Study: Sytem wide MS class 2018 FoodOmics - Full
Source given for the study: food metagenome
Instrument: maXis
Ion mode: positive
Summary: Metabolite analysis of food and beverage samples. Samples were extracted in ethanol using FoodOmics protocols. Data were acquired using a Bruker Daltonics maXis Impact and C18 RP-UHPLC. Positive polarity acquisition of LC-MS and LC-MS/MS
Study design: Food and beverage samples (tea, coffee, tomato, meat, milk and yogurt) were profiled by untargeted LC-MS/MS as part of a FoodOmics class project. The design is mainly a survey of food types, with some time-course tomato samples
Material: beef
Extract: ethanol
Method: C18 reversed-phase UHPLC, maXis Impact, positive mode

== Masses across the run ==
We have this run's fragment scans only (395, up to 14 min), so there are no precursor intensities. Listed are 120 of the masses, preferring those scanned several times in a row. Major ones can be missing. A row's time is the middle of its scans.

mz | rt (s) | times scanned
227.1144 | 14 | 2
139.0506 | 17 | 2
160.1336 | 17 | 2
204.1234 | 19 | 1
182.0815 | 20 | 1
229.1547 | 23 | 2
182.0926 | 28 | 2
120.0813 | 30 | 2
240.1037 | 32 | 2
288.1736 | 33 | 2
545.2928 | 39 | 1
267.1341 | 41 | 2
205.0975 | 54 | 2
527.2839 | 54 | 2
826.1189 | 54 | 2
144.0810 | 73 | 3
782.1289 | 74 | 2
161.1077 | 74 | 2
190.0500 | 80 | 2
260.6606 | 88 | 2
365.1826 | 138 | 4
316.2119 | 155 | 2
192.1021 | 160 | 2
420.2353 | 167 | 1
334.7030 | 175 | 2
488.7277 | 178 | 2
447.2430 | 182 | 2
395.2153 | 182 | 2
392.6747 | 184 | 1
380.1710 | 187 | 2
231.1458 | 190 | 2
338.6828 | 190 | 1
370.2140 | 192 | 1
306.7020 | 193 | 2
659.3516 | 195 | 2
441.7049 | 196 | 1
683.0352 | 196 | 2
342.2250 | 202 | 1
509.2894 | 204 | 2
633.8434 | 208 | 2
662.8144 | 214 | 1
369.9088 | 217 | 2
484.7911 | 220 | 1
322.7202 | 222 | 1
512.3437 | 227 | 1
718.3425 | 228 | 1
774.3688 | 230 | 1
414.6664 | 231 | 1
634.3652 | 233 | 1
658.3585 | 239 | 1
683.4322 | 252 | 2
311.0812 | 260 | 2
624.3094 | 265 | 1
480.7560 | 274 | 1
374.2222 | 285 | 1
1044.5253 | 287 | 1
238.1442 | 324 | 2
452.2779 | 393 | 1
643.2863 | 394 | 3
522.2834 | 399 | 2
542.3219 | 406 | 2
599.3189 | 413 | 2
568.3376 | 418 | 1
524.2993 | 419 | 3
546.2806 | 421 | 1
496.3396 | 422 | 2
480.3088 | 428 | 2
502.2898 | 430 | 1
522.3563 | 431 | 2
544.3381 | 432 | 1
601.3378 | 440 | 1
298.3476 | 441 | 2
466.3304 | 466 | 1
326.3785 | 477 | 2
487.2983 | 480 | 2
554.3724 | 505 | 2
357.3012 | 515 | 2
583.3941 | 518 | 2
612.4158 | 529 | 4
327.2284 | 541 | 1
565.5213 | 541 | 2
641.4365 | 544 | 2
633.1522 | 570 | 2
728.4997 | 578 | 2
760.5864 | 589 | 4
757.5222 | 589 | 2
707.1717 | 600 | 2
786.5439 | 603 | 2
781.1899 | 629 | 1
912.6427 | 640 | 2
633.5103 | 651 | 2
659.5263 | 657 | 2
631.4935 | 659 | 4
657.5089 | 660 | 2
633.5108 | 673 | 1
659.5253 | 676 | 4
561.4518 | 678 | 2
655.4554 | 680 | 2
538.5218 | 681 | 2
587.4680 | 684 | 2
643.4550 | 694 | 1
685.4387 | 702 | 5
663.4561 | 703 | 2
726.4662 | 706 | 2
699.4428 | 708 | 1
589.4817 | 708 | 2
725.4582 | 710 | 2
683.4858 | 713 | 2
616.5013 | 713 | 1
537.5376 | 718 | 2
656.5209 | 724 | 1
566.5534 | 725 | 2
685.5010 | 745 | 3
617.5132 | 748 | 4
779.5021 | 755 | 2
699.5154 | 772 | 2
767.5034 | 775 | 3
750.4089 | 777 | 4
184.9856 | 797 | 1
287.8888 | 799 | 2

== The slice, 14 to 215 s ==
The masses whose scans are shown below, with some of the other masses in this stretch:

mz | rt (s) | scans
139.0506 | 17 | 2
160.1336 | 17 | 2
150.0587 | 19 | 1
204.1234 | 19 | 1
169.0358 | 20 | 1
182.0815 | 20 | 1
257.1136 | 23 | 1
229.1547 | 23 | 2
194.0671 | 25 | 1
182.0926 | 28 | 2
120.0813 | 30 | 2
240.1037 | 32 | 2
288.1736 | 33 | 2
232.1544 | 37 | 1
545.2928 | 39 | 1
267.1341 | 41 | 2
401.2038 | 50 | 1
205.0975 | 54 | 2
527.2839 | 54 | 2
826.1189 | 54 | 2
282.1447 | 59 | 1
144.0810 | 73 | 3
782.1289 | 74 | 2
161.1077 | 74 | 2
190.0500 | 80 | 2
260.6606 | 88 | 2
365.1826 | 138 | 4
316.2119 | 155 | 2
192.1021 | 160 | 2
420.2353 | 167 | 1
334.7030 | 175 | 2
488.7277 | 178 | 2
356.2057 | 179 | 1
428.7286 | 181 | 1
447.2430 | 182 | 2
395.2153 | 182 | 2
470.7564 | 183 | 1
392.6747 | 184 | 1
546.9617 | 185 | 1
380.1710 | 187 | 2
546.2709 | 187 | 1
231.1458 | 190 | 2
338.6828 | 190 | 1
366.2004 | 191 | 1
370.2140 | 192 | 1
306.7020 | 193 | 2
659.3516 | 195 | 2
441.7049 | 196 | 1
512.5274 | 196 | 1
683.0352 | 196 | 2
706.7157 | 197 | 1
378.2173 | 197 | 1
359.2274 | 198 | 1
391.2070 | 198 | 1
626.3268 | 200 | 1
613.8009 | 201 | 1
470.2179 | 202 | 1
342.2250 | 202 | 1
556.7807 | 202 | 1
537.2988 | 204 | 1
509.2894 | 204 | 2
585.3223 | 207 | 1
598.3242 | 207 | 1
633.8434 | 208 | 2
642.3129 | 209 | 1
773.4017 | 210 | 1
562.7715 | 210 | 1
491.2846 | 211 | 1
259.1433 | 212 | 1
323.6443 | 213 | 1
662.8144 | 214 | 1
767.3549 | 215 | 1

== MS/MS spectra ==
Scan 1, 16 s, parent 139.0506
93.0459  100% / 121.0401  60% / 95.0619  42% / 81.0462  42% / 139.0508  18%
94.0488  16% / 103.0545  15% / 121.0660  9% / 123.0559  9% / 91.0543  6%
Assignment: Likely Urocanic acid, O=C(O)C=Cc1cnc[nH]1 (C6H6N2O2, [M+H]+). Confidence 0.78. Class: Azoles. This scan alone may not settle the call.
Candidates for C6H6N2O2 [M+H]+, with the chance of each: Urocanic acid, O=C(O)C=Cc1cnc[nH]1, p=78%; 2-(1H-pyrimidin-6-ylidene)acetic acid, O=C(O)C=C1C=CN=CN1, p=6%; something else, p=16%
Assigned peaks: m/z 139.0508 C6H7N2O2+ (precursor); m/z 121.0401 C6H5N2O+ (H2O lost); m/z 93.0459 C5H5N2+ (CH2O2 lost)

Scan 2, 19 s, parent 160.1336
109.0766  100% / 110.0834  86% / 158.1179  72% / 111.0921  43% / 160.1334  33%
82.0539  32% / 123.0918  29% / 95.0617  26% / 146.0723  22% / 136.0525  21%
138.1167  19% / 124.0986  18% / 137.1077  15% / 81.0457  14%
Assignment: Composition C8H18NO2+; not identified further. This scan alone may not settle the call. Much of the strong signal is not assigned to this ion.

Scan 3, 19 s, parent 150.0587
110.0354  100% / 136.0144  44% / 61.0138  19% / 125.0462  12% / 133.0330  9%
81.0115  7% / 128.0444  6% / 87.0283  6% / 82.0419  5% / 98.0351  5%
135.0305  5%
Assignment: Ion formula probably C5H12NO2S+. Much of the strong signal is not assigned to this ion.

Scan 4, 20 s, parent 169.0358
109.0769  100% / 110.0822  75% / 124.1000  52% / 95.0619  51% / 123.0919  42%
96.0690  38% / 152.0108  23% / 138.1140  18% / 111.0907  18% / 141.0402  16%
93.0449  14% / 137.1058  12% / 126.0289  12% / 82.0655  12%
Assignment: Ion formula probably C5H5N4O3+. This spectrum alone may not be enough to confirm it. Much of the strong signal is not assigned to this ion.

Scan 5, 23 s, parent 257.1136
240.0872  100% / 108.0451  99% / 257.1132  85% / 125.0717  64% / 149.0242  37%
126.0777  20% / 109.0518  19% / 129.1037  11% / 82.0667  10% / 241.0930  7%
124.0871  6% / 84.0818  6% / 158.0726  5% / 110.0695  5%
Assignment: Tentatively 1-(beta-Ribofuranosyl)-1,4-dihydronicotinamide, NC(=O)C1=CN(C2OC(CO)C(O)C2O)C=CC1 (C11H16N2O5, [M+H]+). Confidence 0.56.
Candidates for C11H16N2O5 [M+H]+, with the chance of each: 1-(beta-Ribofuranosyl)-1,4-dihydronicotinamide, NC(=O)C1=CN(C2OC(CO)C(O)C2O)C=CC1, p=56%; NC(=O)C1=CN(C2(O)COC(CO)C2O)C=CC1, p=3%; something else, p=41%
Assigned peaks: m/z 257.1132 C11H17N2O5+ (precursor); m/z 240.0872 C11H14NO5+ (NH3 lost); m/z 149.0242 C8H5O3+; m/z 129.1037 C6H13N2O+; m/z 125.0717 C6H9N2O+; m/z 109.0518 C6H7NO+•; m/z 108.0451 C6H6NO+; m/z 84.0818 C5H10N+

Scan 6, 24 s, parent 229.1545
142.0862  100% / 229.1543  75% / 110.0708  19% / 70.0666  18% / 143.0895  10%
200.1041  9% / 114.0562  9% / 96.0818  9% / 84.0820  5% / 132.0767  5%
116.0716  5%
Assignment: Tentatively Tmap, CC(C(=O)N1CCCC1C(=O)[O-])[N+](C)(C)C (C11H21N2O3, [M]+). Confidence 0.65.
Candidates, with the chance of each: Tmap, CC(C(=O)N1CCCC1C(=O)[O-])[N+](C)(C)C as [M]+, p=65%; C[N+](C)(C)CCC(=O)N1CCCC1C(=O)O as [M]+ (in silico), p=3%; something else, p=32%
Assigned peaks: m/z 229.1543 C11H21N2O3+ (precursor); m/z 142.0862 C7H12NO2+ (C4H9NO lost); m/z 116.0716 C5H10NO2+; m/z 114.0562 C5H8NO2+; m/z 96.0818 C6H10N+; m/z 84.0820 C5H10N+

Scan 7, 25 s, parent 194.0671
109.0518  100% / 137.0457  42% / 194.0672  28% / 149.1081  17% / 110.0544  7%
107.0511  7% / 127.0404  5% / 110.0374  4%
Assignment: Tentatively Toxoflavin, Cn1ncnc2c(=O)n(C)c(=O)nc1-2 (C7H7N5O2, [M+H]+). Confidence 0.61.
Candidates for C7H7N5O2 [M+H]+, with the chance of each: Toxoflavin, Cn1ncnc2c(=O)n(C)c(=O)nc1-2, p=61%; Fervenulin, Cn1c(=O)c2ncnnc2n(C)c1=O, p=12%; something else, p=27%
Assigned peaks: m/z 194.0672 C7H8N5O2+ (precursor); m/z 137.0457 C5H5N4O+ (C2H3NO lost); m/z 109.0518 C4H5N4+ (C3H3NO2 lost)

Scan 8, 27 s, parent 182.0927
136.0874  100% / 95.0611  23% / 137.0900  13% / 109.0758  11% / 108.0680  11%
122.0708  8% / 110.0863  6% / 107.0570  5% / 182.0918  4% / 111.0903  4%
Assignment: Ion formula probably C8H12N3O2+. Confidence 0.75.
Assigned peaks: m/z 182.0918 C8H12N3O2+ (precursor); m/z 136.0874 C7H10N3+ (CH2O2 lost); m/z 109.0758 C6H9N2+ (C2H3NO2 lost); m/z 108.0680 C6H8N2+•; m/z 95.0611 C5H7N2+ (C3H5NO2 lost)

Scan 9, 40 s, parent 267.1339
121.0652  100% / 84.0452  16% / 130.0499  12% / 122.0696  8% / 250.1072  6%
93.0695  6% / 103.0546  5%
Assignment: Likely gamma-glutamyltyramine, NC(CCC(=O)NCCc1ccc(O)cc1)C(=O)O (C13H18N2O4, [M+H]+). Confidence 0.70.
Candidates for C13H18N2O4 [M+H]+, with the chance of each: gamma-glutamyltyramine, NC(CCC(=O)NCCc1ccc(O)cc1)C(=O)O, p=70%; NC(=O)CCC(NCCc1ccc(O)cc1)C(=O)O, p=3%; something else, p=27%
Assigned peaks: m/z 130.0499 C5H8NO3+ (piece *C(=O)CCC(N)C(=O)O); m/z 121.0652 C8H9O+ (piece *CCc1ccc(O)cc1); m/z 103.0546 C8H7+; m/z 93.0695 C7H9+; m/z 84.0452 C4H6NO+

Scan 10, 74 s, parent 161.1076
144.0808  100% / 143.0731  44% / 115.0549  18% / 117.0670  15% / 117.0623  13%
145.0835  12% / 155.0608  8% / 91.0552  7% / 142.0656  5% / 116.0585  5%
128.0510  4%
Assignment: Likely Tryptamine, NCCc1c[nH]c2ccccc12 (C10H12N2, [M+H]+). Confidence 0.83.
Candidates for C10H12N2 [M+H]+, with the chance of each: Tryptamine, NCCc1c[nH]c2ccccc12, p=83%; something else, p=17%
Assigned peaks: m/z 144.0808 C10H10N+ (NH3 lost); m/z 143.0731 C10H9N+•; m/z 115.0549 C9H7+ (CH6N2 lost); m/z 91.0552 C7H7+ (C3H6N2 lost)

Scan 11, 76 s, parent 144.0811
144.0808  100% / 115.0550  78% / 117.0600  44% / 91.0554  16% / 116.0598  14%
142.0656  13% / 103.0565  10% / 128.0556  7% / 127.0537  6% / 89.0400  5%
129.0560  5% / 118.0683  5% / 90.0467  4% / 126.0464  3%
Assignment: Comes out with scan 10, and together they fit one molecule, C10H12N2, as [M+H]+ there and [M+H-NH3]+ here. The ion is then C10H10N+.
Assigned peaks: m/z 144.0808 C10H10N+ (precursor); m/z 115.0550 C9H7+ (CH3N lost); m/z 91.0554 C7H7+ (C3H3N lost); m/z 89.0400 C7H5+ (C3H5N lost)

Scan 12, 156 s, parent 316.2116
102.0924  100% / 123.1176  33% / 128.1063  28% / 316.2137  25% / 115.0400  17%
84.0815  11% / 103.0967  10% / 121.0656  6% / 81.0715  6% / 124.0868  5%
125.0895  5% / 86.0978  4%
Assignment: Ion C16H30NO5+, likely [M+H]+ of C16H29NO5; structure open. Confidence 0.90.
Candidates for C16H29NO5 [M+H]+, with the chance of each: COC(=O)CCC(=O)OCCN1C(C)(C)CC(O)CC1(C)C, p=11%; CC1(C)CC(OC(=O)CCCC(=O)O)CC(C)(C)N1CCO (in silico), p=3%; COC(=O)CCC(=O)OC1CC(C)(C)N(CCO)C(C)(C)C1 (in silico), p=3%; something else, p=83%
Assigned peaks: m/z 316.2137 C16H30NO5+ (precursor); m/z 123.1176 C9H15+; m/z 121.0656 C8H9O+; m/z 115.0400 C5H7O3+; m/z 102.0924 C5H12NO+; m/z 86.0978 C5H12N+; m/z 84.0815 C5H10N+

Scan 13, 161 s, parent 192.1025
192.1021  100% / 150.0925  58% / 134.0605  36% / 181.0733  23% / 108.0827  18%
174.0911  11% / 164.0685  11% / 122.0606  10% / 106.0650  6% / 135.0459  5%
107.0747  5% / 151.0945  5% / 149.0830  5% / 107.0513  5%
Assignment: Composition C11H14NO2+; not identified further. This scan alone may not settle the call. Confidence 0.98.
Assigned peaks: m/z 192.1021 C11H14NO2+ (precursor); m/z 150.0925 C9H12NO+ (C2H2O lost); m/z 134.0605 C8H8NO+ (C3H6O lost); m/z 122.0606 C7H8NO+ (C4H6O lost); m/z 106.0650 C7H8N+ (C4H6O2 lost)

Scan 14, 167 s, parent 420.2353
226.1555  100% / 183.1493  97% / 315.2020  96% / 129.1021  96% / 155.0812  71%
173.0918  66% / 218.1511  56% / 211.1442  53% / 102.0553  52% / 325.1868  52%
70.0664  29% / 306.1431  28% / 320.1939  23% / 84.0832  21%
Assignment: Fragments with one fitting formula: 102.0553 C4H8NO2+.

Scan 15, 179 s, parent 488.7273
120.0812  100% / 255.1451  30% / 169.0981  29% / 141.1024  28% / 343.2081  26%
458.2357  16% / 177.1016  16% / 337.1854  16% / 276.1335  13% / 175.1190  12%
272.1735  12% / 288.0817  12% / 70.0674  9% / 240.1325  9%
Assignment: Fragments with one fitting formula: 169.0981 C8H13N2O2+, 120.0812 C8H10N+. Often a marker: 120.0812 (phenylalanine immonium); isomers are possible.

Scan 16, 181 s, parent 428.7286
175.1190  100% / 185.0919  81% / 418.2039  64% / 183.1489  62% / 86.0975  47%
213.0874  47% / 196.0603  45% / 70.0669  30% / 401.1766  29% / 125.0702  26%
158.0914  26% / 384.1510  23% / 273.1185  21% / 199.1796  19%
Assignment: Fragments with one fitting formula: 86.0975 C5H12N+. Often a marker: 86.0975 (leucine or isoleucine immonium); isomers are possible.

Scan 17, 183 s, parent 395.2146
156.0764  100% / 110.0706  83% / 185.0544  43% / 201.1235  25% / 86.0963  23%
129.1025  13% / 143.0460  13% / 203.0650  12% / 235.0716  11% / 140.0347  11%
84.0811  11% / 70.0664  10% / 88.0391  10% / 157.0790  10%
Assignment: Fragments with one fitting formula: 143.0460 C5H7N2O3+, 140.0347 C6H6NO3+, 88.0391 C3H6NO2+, 86.0963 C5H12N+, 84.0811 C5H10N+. Often a marker: 86.0963 (leucine or isoleucine immonium); isomers are possible.

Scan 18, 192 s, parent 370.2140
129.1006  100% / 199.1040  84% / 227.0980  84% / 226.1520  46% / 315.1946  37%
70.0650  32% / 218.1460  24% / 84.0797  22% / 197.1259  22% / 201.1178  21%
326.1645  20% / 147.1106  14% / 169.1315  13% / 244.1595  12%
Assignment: Fragments with one fitting formula: 70.0650 C4H8N+. Often a marker: 70.0650 (proline immonium); isomers are possible.

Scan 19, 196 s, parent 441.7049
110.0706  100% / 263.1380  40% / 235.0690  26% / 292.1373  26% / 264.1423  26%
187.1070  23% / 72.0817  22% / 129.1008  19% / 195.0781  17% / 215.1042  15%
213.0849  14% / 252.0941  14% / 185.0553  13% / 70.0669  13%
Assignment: Fragments with one fitting formula: 72.0817 C4H10N+.

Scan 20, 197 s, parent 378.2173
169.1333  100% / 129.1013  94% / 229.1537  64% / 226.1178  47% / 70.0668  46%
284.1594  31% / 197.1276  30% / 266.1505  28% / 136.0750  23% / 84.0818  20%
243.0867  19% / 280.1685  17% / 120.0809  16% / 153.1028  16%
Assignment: Fragments with one fitting formula: 120.0809 C8H10N+, 84.0818 C5H10N+. Often a marker: 120.0809 (phenylalanine immonium), 84.0818 (lysine or pipecolate immonium); isomers are possible.

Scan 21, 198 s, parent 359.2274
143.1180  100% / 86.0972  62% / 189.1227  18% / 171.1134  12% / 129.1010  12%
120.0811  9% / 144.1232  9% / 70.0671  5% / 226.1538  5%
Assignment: Ion formula probably C16H31N4O5+. This scan alone may not settle the call. Confidence 0.74.
Assigned peaks: m/z 171.1134 C8H15N2O2+; m/z 143.1180 C7H15N2O+; m/z 120.0811 C8H10N+; m/z 86.0972 C5H12N+

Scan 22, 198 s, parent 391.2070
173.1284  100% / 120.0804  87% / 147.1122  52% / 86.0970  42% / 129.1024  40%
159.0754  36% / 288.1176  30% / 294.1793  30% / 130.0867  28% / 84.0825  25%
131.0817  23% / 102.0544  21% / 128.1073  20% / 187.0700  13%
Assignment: Fragments with one fitting formula: 131.0817 C5H11N2O2+, 86.0970 C5H12N+. Often a marker: 86.0970 (leucine or isoleucine immonium); isomers are possible.

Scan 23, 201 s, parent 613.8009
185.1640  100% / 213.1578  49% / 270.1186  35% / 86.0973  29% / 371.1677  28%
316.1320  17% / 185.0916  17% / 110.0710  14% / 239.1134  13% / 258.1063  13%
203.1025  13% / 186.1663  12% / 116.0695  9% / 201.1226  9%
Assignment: Fragments with one fitting formula: 110.0710 C5H8N3+, 86.0973 C5H12N+. Often a marker: 86.0973 (leucine or isoleucine immonium); isomers are possible.

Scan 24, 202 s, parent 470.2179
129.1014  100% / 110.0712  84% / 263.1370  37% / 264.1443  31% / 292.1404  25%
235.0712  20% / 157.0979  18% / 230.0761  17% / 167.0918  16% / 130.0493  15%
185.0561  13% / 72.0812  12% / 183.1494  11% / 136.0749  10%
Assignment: Fragments with one fitting formula: 157.0979 C7H13N2O2+, 110.0712 C5H8N3+, 72.0812 C4H10N+. Often a marker: 110.0712 (histidine immonium); isomers are possible.

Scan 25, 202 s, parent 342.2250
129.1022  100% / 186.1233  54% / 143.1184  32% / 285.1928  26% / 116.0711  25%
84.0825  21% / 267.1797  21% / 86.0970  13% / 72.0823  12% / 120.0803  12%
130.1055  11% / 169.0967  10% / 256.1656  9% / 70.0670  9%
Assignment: Fragments with one fitting formula: 116.0711 C5H10NO2+, 86.0970 C5H12N+.

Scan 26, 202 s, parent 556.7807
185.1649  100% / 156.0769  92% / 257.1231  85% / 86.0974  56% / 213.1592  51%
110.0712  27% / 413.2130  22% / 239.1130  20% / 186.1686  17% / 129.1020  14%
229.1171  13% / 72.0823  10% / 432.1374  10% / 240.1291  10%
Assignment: Fragments with one fitting formula: 156.0769 C6H10N3O2+, 110.0712 C5H8N3+, 86.0974 C5H12N+. Often a marker: 110.0712 (histidine immonium), 86.0974 (leucine or isoleucine immonium); isomers are possible.

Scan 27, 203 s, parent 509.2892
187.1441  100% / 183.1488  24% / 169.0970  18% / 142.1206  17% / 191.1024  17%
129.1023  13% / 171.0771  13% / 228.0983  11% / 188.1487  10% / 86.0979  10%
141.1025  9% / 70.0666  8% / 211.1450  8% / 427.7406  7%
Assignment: Fragments with one fitting formula: 171.0771 C7H11N2O3+.

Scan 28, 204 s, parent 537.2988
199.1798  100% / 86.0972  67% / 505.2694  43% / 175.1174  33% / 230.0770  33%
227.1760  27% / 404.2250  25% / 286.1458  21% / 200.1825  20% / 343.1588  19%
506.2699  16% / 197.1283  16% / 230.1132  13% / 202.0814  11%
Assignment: Fragments with one fitting formula: 86.0972 C5H12N+.

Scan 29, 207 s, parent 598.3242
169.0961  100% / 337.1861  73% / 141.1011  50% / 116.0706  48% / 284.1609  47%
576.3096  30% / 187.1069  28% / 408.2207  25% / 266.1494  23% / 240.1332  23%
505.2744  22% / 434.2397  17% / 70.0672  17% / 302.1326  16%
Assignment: Fragments with one fitting formula: 116.0706 C5H10NO2+.

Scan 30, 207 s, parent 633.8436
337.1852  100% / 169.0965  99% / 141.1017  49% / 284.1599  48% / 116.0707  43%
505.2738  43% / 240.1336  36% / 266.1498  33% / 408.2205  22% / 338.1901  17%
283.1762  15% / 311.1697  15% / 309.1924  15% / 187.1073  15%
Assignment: Fragments with one fitting formula: 116.0707 C5H10NO2+.

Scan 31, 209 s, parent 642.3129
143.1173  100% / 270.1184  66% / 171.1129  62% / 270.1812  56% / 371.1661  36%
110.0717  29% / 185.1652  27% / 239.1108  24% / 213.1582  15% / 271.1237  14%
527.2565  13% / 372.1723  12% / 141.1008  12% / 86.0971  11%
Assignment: Ion formula probably C30H45N5NaO9+. Another ion of the same compound would help confirm this. Confidence 0.70.
Assigned peaks: m/z 527.2565 C21H38N5NaO9+•; m/z 213.1582 C9H22N2NaO2+; m/z 185.1652 C10H21N2O+; m/z 171.1129 C8H15N2O2+; m/z 141.1008 C5H14N2NaO+; m/z 110.0717 C5H8N3+; m/z 86.0971 C5H12N+

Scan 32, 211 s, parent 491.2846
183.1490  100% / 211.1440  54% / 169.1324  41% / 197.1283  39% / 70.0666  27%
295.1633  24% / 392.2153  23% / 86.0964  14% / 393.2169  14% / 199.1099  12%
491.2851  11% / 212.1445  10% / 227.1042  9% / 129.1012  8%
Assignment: Ion C25H39N4O6+, likely [M+H]+ of C25H38N4O6; structure open.

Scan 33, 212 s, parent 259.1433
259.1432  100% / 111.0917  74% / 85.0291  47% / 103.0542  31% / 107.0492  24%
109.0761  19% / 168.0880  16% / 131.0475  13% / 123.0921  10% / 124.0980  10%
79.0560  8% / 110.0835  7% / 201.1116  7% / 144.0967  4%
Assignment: Fragments with one fitting formula: 123.0921 C7H11N2+, 111.0917 C6H11N2+, 109.0761 C6H9N2+, 103.0542 C8H7+, 85.0291 C4H5O2+. Candidate ion formulas, none certain: C15H19N2O2+ 0.18.

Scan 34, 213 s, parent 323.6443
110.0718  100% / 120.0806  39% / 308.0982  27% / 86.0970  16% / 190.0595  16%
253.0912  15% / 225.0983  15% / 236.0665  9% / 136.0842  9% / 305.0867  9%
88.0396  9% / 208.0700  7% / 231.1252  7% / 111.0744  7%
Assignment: Fragments with one fitting formula: 120.0806 C8H10N+, 110.0718 C5H8N3+, 88.0396 C3H6NO2+, 86.0970 C5H12N+. Often a marker: 120.0806 (phenylalanine immonium), 110.0718 (histidine immonium), 86.0970 (leucine or isoleucine immonium); isomers are possible.

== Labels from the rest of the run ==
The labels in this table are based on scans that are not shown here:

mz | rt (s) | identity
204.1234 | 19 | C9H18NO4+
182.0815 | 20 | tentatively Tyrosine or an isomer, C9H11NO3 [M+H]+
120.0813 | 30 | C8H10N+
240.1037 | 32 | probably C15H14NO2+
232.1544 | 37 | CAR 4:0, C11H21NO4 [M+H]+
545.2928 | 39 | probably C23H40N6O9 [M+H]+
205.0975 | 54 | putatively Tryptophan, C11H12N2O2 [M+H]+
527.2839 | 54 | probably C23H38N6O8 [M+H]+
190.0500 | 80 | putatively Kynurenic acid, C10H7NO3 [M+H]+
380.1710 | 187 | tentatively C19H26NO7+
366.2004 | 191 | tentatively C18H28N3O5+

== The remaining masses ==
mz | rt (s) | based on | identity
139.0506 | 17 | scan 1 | likely Urocanic acid, C6H6N2O2 [M+H]+
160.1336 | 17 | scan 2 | probably C8H18NO2+ (the spectrum may be mixed)
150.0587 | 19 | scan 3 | tentatively C5H12NO2S+ (the spectrum may be mixed)
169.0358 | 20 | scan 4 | tentatively C5H5N4O3+ (the spectrum may be mixed)
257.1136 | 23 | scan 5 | tentatively 1-(beta-Ribofuranosyl)-1,4-dihydronicotinamide, C11H16N2O5 [M+H]+
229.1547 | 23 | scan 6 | tentatively Tmap, C11H21N2O3 [M]+
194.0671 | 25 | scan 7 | tentatively Toxoflavin, C7H7N5O2 [M+H]+
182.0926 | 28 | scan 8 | tentatively C8H12N3O2+
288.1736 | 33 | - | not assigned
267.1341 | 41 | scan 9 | likely gamma-glutamyltyramine, C13H18N2O4 [M+H]+
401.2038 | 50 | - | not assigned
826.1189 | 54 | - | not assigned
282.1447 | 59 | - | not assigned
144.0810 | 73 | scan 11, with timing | probably [M+H-NH3]+ of the molecule that gives 161.1077 (likely Tryptamine)
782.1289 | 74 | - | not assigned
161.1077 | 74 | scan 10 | likely Tryptamine, C10H12N2 [M+H]+
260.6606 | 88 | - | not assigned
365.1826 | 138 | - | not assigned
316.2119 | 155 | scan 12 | probably C16H29NO5 [M+H]+
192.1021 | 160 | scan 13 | probably C11H14NO2+
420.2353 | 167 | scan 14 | not assigned
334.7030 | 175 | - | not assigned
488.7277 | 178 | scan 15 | not assigned
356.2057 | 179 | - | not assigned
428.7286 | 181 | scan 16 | not assigned
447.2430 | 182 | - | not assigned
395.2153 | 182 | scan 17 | not assigned
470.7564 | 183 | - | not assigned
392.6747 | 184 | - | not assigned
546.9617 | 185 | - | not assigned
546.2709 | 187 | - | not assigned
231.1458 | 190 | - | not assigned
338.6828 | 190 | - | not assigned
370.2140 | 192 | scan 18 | not assigned
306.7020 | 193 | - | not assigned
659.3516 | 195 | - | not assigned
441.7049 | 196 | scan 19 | not assigned
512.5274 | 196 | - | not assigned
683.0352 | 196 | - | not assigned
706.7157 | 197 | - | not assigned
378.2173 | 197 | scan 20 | not assigned
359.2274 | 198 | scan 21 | tentatively C16H31N4O5+
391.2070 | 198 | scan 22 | not assigned
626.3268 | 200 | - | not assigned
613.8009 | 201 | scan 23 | not assigned
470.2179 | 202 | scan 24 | not assigned
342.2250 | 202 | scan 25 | not assigned
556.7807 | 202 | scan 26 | not assigned
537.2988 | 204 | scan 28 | not assigned
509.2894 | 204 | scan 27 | not assigned
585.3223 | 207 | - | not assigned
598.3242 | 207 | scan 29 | not assigned
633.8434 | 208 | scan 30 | not assigned
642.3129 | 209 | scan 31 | tentatively C30H45N5NaO9+
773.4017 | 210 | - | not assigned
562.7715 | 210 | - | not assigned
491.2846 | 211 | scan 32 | probably C25H38N4O6 [M+H]+
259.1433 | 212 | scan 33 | not assigned
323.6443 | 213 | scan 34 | not assigned
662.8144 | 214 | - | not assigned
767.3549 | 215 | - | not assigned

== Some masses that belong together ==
- At 74 s, 2 masses probably come from one molecule, likely Tryptamine (C10H12N2): 161.1077 [M+H]+ and 144.0810 [M+H-NH3]+.